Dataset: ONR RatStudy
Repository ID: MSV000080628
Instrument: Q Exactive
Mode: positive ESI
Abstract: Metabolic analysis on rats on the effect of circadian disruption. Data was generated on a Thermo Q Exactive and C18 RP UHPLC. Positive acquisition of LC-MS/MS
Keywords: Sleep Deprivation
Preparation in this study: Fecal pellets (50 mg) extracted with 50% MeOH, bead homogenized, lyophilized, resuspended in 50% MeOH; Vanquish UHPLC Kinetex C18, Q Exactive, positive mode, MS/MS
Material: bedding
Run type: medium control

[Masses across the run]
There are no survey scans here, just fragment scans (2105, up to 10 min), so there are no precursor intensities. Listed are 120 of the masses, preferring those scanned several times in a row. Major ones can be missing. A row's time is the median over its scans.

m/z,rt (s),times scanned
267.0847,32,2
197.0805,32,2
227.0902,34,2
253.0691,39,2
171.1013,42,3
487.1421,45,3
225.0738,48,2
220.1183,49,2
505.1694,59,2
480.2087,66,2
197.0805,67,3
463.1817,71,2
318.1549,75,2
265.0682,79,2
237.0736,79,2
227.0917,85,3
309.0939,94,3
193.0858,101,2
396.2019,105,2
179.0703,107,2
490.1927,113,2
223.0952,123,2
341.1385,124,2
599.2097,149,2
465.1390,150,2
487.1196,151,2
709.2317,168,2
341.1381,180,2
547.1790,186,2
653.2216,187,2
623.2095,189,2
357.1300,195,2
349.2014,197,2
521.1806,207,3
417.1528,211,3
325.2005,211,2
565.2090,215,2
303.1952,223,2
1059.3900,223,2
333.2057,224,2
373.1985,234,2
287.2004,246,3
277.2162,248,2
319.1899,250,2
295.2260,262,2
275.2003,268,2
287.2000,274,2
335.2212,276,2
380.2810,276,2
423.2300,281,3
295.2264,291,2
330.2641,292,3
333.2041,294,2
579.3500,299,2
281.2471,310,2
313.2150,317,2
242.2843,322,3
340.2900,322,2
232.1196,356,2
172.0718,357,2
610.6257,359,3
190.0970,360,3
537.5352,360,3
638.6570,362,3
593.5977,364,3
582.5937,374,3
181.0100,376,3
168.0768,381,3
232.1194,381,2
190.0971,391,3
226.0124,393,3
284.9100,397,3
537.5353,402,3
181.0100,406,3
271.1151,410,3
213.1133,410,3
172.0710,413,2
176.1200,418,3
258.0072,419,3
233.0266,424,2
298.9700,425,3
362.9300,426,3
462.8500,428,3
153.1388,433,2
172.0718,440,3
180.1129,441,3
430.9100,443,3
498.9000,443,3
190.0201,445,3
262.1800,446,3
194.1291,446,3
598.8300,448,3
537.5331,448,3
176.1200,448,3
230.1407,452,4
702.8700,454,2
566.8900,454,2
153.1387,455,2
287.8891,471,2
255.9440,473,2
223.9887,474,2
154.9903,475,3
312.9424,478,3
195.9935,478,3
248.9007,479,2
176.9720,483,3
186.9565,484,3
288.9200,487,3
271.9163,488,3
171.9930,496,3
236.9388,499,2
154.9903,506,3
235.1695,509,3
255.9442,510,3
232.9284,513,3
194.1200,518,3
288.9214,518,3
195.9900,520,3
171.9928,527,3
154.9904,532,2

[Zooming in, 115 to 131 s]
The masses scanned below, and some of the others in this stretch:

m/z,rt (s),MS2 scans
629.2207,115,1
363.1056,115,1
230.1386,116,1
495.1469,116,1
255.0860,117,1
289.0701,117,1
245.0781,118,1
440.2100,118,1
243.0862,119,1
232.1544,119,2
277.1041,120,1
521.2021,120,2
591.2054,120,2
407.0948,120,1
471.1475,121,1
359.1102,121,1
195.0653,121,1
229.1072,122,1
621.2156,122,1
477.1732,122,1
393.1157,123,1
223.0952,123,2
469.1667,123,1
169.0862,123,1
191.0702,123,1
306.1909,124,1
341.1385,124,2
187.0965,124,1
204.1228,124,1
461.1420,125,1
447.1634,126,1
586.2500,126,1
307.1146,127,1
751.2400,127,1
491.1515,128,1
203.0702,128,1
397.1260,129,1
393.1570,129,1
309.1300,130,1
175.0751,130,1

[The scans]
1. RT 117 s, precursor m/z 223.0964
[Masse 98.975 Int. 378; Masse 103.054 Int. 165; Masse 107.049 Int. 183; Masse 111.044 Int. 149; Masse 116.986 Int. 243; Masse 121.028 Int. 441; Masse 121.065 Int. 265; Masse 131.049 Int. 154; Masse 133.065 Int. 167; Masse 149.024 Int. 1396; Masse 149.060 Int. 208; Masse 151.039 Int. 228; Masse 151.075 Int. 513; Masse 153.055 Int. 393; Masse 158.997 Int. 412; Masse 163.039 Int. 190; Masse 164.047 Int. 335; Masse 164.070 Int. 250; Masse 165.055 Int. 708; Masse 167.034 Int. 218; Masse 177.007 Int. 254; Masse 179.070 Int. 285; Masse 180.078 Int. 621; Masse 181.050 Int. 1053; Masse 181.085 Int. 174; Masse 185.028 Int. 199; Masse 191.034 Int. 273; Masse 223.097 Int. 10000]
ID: Likely formula C12H14O4 ([M+H]+, ion C12H15O4+).
Assigned peaks:
- 103.054 C8H7+
- 107.049 C7H7O+
- 111.044 C6H7O2+
- 121.028 C7H5O2+
- 121.065 C8H9O+
- 131.049 C9H7O+ (C3H8O3 lost)
- 133.065 C9H9O+ (C3H6O3 lost)
- 149.024 C8H5O3+ (C4H10O lost)
- 149.060 C9H9O2+ (C3H6O2 lost)
- 151.039 C8H7O3+ (C4H8O lost)
- 151.075 C9H11O2+ (C3H4O2 lost)
- 153.055 C8H9O3+ (C4H6O lost)
- 163.039 C9H7O3+ (C3H8O lost)
- 164.047 C9H8O3+•
- 165.055 C9H9O3+ (C3H6O lost)
- 167.034 C8H7O4+ (C4H8 lost)
- 179.070 C10H11O3+ (C2H4O lost)
- 180.078 C10H12O3+•
- 181.050 C9H9O4+ (C3H6 lost)
- 223.097 C12H15O4+ precursor
Structure candidates for C12H14O4 [M+H]+, most likely first:
- 5,7-dimethoxy-2-methyl-2,3-dihydrochromen-4-one, COc1cc(OC)c2c(c1)OC(C)CC2=O: 0.07
- 4,6-dimethoxy-2,2-dimethyl-1-benzofuran-3-one, COc1cc(OC)c2c(c1)OC(C)(C)C2=O: 0.06
- not listed: 0.87

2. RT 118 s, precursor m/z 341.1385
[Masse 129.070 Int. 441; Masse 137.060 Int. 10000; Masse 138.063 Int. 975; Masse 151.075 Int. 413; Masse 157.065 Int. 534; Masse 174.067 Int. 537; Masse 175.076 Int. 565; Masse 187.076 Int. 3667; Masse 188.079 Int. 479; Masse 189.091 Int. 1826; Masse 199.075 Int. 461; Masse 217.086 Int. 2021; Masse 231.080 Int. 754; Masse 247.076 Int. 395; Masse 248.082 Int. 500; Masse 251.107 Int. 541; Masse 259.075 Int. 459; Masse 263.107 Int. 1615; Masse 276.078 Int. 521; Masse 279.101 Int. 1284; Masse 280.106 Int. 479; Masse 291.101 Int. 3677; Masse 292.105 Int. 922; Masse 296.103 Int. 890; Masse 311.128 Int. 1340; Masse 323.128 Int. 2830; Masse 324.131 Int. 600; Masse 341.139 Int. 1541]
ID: Composition C20H21O5+; not identified further.
Assigned peaks:
- 129.070 C10H9+
- 137.060 C8H9O2+
- 151.075 C9H11O2+
- 157.065 C11H9O+
- 175.076 C11H11O2+
- 187.076 C12H11O2+
- 189.091 C12H13O2+
- 199.075 C13H11O2+
- 217.086 C13H13O3+
- 231.080 C17H11O+
- 251.107 C17H15O2+ (C3H6O3 lost)
- 259.075 C18H11O2+
- 263.107 C18H15O2+ (C2H6O3 lost)
- 279.101 C18H15O3+ (C2H6O2 lost)
- 291.101 C19H15O3+
- 311.128 C19H19O4+ (CH2O lost)
- 323.128 C20H19O4+ (H2O lost)
- 341.139 C20H21O5+ precursor

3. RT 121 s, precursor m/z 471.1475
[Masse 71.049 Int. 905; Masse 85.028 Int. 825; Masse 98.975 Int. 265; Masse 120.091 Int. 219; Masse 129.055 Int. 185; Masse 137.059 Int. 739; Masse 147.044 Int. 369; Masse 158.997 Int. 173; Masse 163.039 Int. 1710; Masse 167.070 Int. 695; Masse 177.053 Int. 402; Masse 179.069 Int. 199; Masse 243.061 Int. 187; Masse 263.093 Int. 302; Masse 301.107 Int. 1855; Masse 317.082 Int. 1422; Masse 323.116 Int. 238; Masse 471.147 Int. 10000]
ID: Precursor loses C12H20O10 to 147.044. Small ions: 85.028 C4H5O2+, 71.049 C4H7O+.

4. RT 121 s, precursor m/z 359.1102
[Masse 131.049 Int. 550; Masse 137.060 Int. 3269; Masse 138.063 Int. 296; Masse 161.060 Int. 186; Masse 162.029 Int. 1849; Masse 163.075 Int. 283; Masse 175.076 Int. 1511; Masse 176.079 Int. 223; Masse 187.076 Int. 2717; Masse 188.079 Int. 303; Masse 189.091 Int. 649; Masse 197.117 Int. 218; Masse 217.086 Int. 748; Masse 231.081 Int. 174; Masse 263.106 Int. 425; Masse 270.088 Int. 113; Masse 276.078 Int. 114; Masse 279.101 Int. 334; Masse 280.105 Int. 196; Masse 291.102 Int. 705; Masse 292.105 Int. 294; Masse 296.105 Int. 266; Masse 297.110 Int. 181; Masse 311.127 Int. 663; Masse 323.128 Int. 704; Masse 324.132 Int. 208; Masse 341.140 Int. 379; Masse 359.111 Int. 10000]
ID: Likely formula C17H20O7 ([M+Na]+, ion C17H20NaO7+). This scan alone may not settle the call.
Assigned peaks:
- 131.049 C9H7O+
- 137.060 C8H9O2+
- 161.060 C10H9O2+
- 162.029 C7H7NaO3+•
- 163.075 C10H11O2+
- 175.076 C11H11O2+
- 187.076 C12H11O2+
- 189.091 C12H13O2+
- 197.117 C11H17O3+
- 217.086 C13H13O3+
- 263.106 C16H16NaO2+ (CH4O5 lost)
- 279.101 C16H16NaO3+ (CH4O4 lost)
- 297.110 C16H18NaO4+ (CH2O3 lost)
- 359.111 C17H20NaO7+ precursor

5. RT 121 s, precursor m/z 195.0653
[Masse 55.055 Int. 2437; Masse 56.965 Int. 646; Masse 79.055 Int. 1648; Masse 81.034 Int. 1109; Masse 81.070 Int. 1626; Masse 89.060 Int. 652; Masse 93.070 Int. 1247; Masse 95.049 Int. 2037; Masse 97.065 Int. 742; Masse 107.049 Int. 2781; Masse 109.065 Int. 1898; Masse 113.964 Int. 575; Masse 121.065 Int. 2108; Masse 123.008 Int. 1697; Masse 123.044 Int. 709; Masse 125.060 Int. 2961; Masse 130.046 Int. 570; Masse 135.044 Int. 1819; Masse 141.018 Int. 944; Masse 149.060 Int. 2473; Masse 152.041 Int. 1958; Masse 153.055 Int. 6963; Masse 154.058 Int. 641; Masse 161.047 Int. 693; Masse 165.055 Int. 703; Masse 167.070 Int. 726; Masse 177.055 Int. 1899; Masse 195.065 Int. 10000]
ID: Composition C10H11O4+; not identified further.
Assigned peaks:
- 55.055 C4H7+
- 79.055 C6H7+
- 81.034 C5H5O+
- 81.070 C6H9+
- 93.070 C7H9+
- 95.049 C6H7O+
- 97.065 C6H9O+ (C4H2O3 lost)
- 107.049 C7H7O+ (C3H4O3 lost)
- 109.065 C7H9O+ (C3H2O3 lost)
- 121.065 C8H9O+ (C2H2O3 lost)
- 123.044 C7H7O2+ (C3H4O2 lost)
- 125.060 C7H9O2+ (C3H2O2 lost)
- 135.044 C8H7O2+ (C2H4O2 lost)
- 141.018 C6H5O4+ (C4H6 lost)
- 149.060 C9H9O2+ (CH2O2 lost)
- 153.055 C8H9O3+ (C2H2O lost)
- 165.055 C9H9O3+ (CH2O lost)
- 167.070 C9H11O3+ (CO lost)
- 177.055 C10H9O3+ (H2O lost)
- 195.065 C10H11O4+ precursor

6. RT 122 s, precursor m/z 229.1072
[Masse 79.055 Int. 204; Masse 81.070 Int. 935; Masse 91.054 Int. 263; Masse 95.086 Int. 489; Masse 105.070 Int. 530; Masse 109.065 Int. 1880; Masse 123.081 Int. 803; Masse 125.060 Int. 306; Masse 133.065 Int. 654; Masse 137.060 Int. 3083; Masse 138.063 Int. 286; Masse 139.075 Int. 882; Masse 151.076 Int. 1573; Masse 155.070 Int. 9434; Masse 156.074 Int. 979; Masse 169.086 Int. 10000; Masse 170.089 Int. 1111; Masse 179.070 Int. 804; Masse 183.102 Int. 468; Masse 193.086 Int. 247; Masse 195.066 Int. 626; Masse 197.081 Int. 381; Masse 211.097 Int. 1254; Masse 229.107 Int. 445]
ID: Likely formula C11H16O5 ([M+H]+, ion C11H17O5+).
Assigned peaks:
- 81.070 C6H9+
- 95.086 C7H11+
- 105.070 C8H9+
- 109.065 C7H9O+
- 123.081 C8H11O+
- 133.065 C9H9O+
- 137.060 C8H9O2+ (C3H8O3 lost)
- 139.075 C8H11O2+ (C3H6O3 lost)
- 151.076 C9H11O2+ (C2H6O3 lost)
- 155.070 C8H11O3+ (C3H6O2 lost)
- 169.086 C9H13O3+ (C2H4O2 lost)
- 179.070 C10H11O3+
- 183.102 C10H15O3+ (CH2O2 lost)
- 195.066 C10H11O4+
- 211.097 C11H15O4+ (H2O lost)
- 229.107 C11H17O5+ precursor

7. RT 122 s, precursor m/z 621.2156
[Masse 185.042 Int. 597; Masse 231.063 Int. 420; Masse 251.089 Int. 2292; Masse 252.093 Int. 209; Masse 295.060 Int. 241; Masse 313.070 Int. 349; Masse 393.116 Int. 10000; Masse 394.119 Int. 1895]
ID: Best ion formula, uncertain: C28H38NaO14+.
Assigned peaks:
- 185.042 C6H10NaO5+
- 231.063 C11H12NaO4+
- 251.089 C11H16NaO5+

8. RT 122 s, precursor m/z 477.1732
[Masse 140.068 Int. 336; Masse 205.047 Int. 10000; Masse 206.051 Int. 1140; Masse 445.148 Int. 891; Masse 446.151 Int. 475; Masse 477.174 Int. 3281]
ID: Likely formula C22H30O10 ([M+Na]+, ion C22H30NaO10+).
Assigned peaks:
- 205.047 C9H10NaO4+
- 445.148 C21H26NaO9+ (CH4O lost)
- 477.174 C22H30NaO10+ precursor
Structure candidates for C22H30O10 [M+Na]+, most likely first:
- COc1cc(O)cc(C(OC)C(CO)Oc2c(OC)cc(C(O)C(O)CO)cc2OC)c1: 0.07
- COc1cc(C(O)C(CO)Oc2c(OC)cc(CC(O)CO)cc2OC)cc(OC)c1O: 0.03
- not listed: 0.90

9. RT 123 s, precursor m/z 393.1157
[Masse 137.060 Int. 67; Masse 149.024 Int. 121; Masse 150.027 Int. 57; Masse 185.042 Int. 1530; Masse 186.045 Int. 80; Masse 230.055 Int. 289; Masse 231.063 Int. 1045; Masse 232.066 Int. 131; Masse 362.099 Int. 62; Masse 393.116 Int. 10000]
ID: Likely formula C17H22O9 ([M+Na]+, ion C17H22NaO9+).
Assigned peaks:
- 137.060 C8H9O2+
- 149.024 C8H5O3+
- 185.042 C6H10NaO5+
- 230.055 C11H11NaO4+•
- 231.063 C11H12NaO4+
- 393.116 C17H22NaO9+ precursor

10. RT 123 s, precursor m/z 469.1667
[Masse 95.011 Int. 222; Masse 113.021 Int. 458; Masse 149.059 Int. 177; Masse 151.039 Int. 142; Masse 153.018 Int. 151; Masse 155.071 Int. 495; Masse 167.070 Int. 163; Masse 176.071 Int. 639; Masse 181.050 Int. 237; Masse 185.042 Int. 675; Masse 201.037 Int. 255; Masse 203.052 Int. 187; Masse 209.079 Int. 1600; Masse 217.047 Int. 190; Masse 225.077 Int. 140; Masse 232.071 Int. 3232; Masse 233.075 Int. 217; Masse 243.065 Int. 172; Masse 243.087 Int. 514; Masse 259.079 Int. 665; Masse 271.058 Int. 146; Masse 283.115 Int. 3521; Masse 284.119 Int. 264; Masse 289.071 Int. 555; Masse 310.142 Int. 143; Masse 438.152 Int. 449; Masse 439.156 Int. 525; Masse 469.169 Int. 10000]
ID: Tentatively COc1cc(C=CCO)cc(OC)c1OC(CO)COC1OC(CO)C(O)C(O)C1O or a related isomer (C20H30O11, [M+Na]+).
Assigned peaks:
- 95.011 C3H4NaO2+
- 113.021 C3H6NaO3+
- 149.059 C9H9O2+
- 151.039 C8H7O3+
- 153.018 C7H5O4+
- 155.071 C8H11O3+
- 167.070 C9H11O3+
- 181.050 C9H9O4+
- 185.042 C6H10NaO5+
- 201.037 C6H10NaO6+
- 203.052 C6H12NaO6+
- 209.079 C9H14NaO4+
- 217.047 C10H10NaO4+
- 232.071 C11H13NaO4+•
- 243.065 C14H11O4+
- 243.087 C11H15O6+
- 259.079 C9H16NaO7+
- 283.115 C12H20NaO6+
- 438.152 C19H27NaO10+•
- 439.156 C19H28NaO10+ (CH2O lost)
- 469.169 C20H30NaO11+ precursor
Structure candidates for C20H30O11 [M+Na]+, most likely first:
- COc1cc(C=CCO)cc(OC)c1OC(CO)COC1OC(CO)C(O)C(O)C1O: 0.41
- not listed: 0.59

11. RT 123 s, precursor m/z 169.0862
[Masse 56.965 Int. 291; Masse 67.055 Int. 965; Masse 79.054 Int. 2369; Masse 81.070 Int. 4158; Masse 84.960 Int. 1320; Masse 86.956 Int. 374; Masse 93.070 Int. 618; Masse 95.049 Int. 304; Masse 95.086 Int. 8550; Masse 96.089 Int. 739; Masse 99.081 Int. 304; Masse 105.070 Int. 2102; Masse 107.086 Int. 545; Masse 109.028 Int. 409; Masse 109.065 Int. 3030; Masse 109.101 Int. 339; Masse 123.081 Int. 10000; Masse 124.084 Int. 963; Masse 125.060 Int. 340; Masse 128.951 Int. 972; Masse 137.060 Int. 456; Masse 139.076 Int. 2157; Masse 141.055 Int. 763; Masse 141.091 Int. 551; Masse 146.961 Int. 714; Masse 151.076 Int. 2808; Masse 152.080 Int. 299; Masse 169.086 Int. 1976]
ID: Composition C9H13O3+; not identified further.
Assigned peaks:
- 67.055 C5H7+
- 79.054 C6H7+ (C3H6O3 lost)
- 81.070 C6H9+ (C3H4O3 lost)
- 93.070 C7H9+ (C2H4O3 lost)
- 95.086 C7H11+ (C2H2O3 lost)
- 105.070 C8H9+ (CH2O2 + H2O lost)
- 107.086 C8H11+ (CH2O3 lost)
- 109.028 C6H5O2+ (C3H8O lost)
- 109.065 C7H9O+ (C2H4O2 lost)
- 123.081 C8H11O+ (CH2O2 lost)
- 137.060 C8H9O2+ (CH4O lost)
- 139.076 C8H11O2+ (CH2O lost)
- 141.055 C7H9O3+ (C2H4 lost)
- 141.091 C8H13O2+ (CO lost)
- 151.076 C9H11O2+ (H2O lost)
- 169.086 C9H13O3+ precursor

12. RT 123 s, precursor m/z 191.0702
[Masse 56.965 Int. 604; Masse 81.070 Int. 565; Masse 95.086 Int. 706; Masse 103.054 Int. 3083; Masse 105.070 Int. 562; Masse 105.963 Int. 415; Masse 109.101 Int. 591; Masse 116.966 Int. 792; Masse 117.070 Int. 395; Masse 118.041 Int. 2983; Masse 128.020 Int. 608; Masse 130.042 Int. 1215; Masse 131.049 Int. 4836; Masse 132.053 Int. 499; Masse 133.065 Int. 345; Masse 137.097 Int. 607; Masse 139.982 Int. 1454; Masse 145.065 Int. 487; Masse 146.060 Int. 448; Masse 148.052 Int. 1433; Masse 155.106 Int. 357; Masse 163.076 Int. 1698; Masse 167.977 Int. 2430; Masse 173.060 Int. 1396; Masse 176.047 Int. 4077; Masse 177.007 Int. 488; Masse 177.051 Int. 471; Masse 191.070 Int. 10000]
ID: Composition C11H11O3+; not identified further.
Assigned peaks:
- 103.054 C8H7+ (C3H4O3 lost)
- 105.070 C8H9+ (C3H2O3 lost)
- 117.070 C9H9+ (C2H2O3 lost)
- 118.041 C8H6O+•
- 130.042 C9H6O+•
- 131.049 C9H7O+ (C2H4O2 lost)
- 133.065 C9H9O+ (C2H2O2 lost)
- 145.065 C10H9O+ (CH2O2 lost)
- 148.052 C9H8O2+•
- 163.076 C10H11O2+ (CO lost)
- 173.060 C11H9O2+ (H2O lost)
- 176.047 C10H8O3+•
- 191.070 C11H11O3+ precursor

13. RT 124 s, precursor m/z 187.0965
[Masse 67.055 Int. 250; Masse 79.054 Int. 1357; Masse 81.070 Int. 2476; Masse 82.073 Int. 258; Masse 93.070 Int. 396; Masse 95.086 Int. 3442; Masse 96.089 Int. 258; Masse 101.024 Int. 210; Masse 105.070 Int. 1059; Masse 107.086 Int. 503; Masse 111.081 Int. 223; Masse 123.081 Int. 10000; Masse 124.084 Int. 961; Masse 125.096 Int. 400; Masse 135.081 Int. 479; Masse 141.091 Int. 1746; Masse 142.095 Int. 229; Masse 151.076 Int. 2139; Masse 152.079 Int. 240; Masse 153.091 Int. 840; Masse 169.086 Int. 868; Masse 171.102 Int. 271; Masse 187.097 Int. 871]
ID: Composition C9H15O4+; not identified further.
Assigned peaks:
- 79.054 C6H7+
- 81.070 C6H9+
- 95.086 C7H11+ (C2H4O4 lost)
- 105.070 C8H9+
- 107.086 C8H11+ (CH4O4 lost)
- 123.081 C8H11O+ (CH2O2 + H2O lost)
- 125.096 C8H13O+ (CH2O3 lost)
- 141.091 C8H13O2+ (CH2O2 lost)
- 151.076 C9H11O2+ (2 H2O lost)
- 169.086 C9H13O3+ (H2O lost)
- 187.097 C9H15O4+ precursor

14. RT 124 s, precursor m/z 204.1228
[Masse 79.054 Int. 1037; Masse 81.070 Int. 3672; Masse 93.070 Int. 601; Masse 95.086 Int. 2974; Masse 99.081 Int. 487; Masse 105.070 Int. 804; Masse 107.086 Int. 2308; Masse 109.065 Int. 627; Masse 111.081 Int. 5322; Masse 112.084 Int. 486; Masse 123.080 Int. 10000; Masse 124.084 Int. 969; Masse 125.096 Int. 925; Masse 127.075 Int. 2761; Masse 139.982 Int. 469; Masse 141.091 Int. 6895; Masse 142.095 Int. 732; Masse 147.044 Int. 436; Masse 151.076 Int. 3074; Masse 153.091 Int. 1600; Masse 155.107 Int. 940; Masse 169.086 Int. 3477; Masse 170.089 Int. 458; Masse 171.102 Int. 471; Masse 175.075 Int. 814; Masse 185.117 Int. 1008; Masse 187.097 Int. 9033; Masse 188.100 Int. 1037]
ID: Composition C9H18NO4+; not identified further.
Assigned peaks:
- 79.054 C6H7+
- 81.070 C6H9+
- 93.070 C7H9+
- 95.086 C7H11+
- 99.081 C6H11O+
- 105.070 C8H9+
- 107.086 C8H11+
- 109.065 C7H9O+
- 111.081 C7H11O+ (C2H7NO3 lost)
- 123.080 C8H11O+
- 125.096 C8H13O+ (CH5NO3 lost)
- 127.075 C7H11O2+ (C2H7NO2 lost)
- 141.091 C8H13O2+ (CH5NO2 lost)
- 151.076 C9H11O2+ (2 H2O + NH3 lost)
- 169.086 C9H13O3+ (H2O + NH3 lost)
- 187.097 C9H15O4+ (NH3 lost)

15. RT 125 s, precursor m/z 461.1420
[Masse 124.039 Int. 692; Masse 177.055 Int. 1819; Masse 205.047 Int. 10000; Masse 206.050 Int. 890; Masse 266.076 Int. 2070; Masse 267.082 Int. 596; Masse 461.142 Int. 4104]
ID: Likely formula C21H26O10 ([M+Na]+, ion C21H26NaO10+).
Assigned peaks:
- 177.055 C10H9O3+
- 205.047 C9H10NaO4+
- 266.076 C11H15NaO6+•
- 461.142 C21H26NaO10+ precursor
Structure candidates for C21H26O10 [M+Na]+, most likely first:
- COc1cc(C(=O)C(CO)Oc2c(OC)cc(C(O)C(O)CO)cc2OC)ccc1O (in silico): 0.13
- not listed: 0.87

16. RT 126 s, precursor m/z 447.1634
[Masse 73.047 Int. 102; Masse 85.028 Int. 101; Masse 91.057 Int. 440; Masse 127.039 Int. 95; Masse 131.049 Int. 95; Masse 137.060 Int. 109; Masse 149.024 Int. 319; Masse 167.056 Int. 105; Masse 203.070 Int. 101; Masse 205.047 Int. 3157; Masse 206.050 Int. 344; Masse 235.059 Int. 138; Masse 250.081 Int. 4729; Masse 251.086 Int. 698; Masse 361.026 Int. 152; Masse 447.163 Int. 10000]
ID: Likely formula C21H28O9 ([M+Na]+, ion C21H28NaO9+).
Assigned peaks:
- 149.024 C8H5O3+
- 205.047 C9H10NaO4+
- 250.081 C11H15NaO5+•
- 447.163 C21H28NaO9+ precursor
Structure candidates for C21H28O9 [M+Na]+, most likely first:
- COc1cc(C(O)C(CO)Oc2c(OC)cc(CC(O)CO)cc2OC)ccc1O: 0.46
- COc1cc(C(O)C(CO)Oc2c(OC)cc(C(C)O)cc2OC)cc(OC)c1O: 0.08
- not listed: 0.46

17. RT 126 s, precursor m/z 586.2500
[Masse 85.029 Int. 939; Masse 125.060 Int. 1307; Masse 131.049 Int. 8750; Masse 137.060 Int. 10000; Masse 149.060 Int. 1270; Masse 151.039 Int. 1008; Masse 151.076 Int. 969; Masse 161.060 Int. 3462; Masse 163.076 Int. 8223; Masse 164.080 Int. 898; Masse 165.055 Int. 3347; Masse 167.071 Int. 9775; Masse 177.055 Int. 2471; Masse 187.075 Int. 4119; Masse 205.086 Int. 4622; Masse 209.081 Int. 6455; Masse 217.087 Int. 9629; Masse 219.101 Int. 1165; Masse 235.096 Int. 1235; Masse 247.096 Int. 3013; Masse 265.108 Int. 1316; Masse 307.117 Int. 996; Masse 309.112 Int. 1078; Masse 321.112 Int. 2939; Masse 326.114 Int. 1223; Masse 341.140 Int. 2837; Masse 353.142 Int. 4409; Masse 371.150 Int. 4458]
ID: Likely formula C27H36O13 ([M+NH4]+, ion C27H40NO13+). Class: Lignan glycosides.
Assigned peaks:
- 85.029 C4H5O2+
- 125.060 C7H9O2+
- 131.049 C9H7O+
- 137.060 C8H9O2+
- 149.060 C9H9O2+
- 151.039 C8H7O3+
- 151.076 C9H11O2+
- 161.060 C10H9O2+
- 163.076 C10H11O2+
- 165.055 C9H9O3+
- 167.071 C9H11O3+
- 177.055 C10H9O3+
- 187.075 C12H11O2+
- 205.086 C12H13O3+
- 209.081 C11H13O4+
- 217.087 C13H13O3+
- 219.101 C13H15O3+
- 235.096 C13H15O4+
- 247.096 C14H15O4+
- 265.108 C14H17O5+
- 307.117 C16H19O6+
- 309.112 C19H17O4+
- 321.112 C20H17O4+

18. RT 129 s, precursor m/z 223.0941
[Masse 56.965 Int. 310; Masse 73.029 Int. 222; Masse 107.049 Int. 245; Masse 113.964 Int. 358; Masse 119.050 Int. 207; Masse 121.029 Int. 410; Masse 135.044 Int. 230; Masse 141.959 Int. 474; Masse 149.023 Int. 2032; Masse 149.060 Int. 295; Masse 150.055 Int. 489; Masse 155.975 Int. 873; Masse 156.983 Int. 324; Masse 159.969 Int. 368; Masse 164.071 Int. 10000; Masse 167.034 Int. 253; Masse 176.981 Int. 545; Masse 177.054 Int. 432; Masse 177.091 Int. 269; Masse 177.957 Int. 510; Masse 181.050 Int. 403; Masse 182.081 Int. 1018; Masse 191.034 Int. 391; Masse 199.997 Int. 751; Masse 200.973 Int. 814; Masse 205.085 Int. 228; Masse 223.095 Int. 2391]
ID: Composition C10H16NaO4+; not identified further. Another ion of the same compound would help confirm this. Much of the strong signal is not assigned to this ion.

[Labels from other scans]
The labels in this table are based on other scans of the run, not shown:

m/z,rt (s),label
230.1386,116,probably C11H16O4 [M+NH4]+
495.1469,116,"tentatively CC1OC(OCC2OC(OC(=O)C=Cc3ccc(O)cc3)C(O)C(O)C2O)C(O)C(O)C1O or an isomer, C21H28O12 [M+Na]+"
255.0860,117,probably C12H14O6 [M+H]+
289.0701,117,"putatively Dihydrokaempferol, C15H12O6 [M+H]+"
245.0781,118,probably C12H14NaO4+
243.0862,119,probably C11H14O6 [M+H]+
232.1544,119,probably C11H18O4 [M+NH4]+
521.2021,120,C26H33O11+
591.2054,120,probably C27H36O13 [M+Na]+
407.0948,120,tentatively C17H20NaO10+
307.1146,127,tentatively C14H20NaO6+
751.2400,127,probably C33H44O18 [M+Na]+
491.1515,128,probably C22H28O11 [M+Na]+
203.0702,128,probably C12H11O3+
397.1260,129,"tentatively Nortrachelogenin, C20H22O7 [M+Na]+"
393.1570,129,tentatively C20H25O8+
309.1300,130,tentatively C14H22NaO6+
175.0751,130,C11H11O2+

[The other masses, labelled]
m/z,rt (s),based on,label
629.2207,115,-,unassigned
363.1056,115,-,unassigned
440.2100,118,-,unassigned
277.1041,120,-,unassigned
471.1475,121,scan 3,unassigned
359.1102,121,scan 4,probably C17H20O7 [M+Na]+
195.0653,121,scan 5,C10H11O4+
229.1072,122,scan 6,probably C11H16O5 [M+H]+
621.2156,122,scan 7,tentatively C28H38NaO14+
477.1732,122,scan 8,probably C22H30O10 [M+Na]+
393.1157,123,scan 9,probably C17H22O9 [M+Na]+
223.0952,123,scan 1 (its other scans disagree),probably C12H14O4 [M+H]+
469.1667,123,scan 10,"tentatively COc1cc(C=CCO)cc(OC)c1OC(CO)COC1OC(CO)C(O)C(O)C1O or an isomer, C20H30O11 [M+Na]+"
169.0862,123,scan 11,C9H13O3+
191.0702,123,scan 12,C11H11O3+
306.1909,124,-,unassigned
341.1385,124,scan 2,C20H21O5+
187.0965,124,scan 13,C9H15O4+
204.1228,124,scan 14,C9H18NO4+
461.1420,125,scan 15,probably C21H26O10 [M+Na]+
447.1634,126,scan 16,probably C21H28O9 [M+Na]+
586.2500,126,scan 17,probably C27H36O13 [M+NH4]+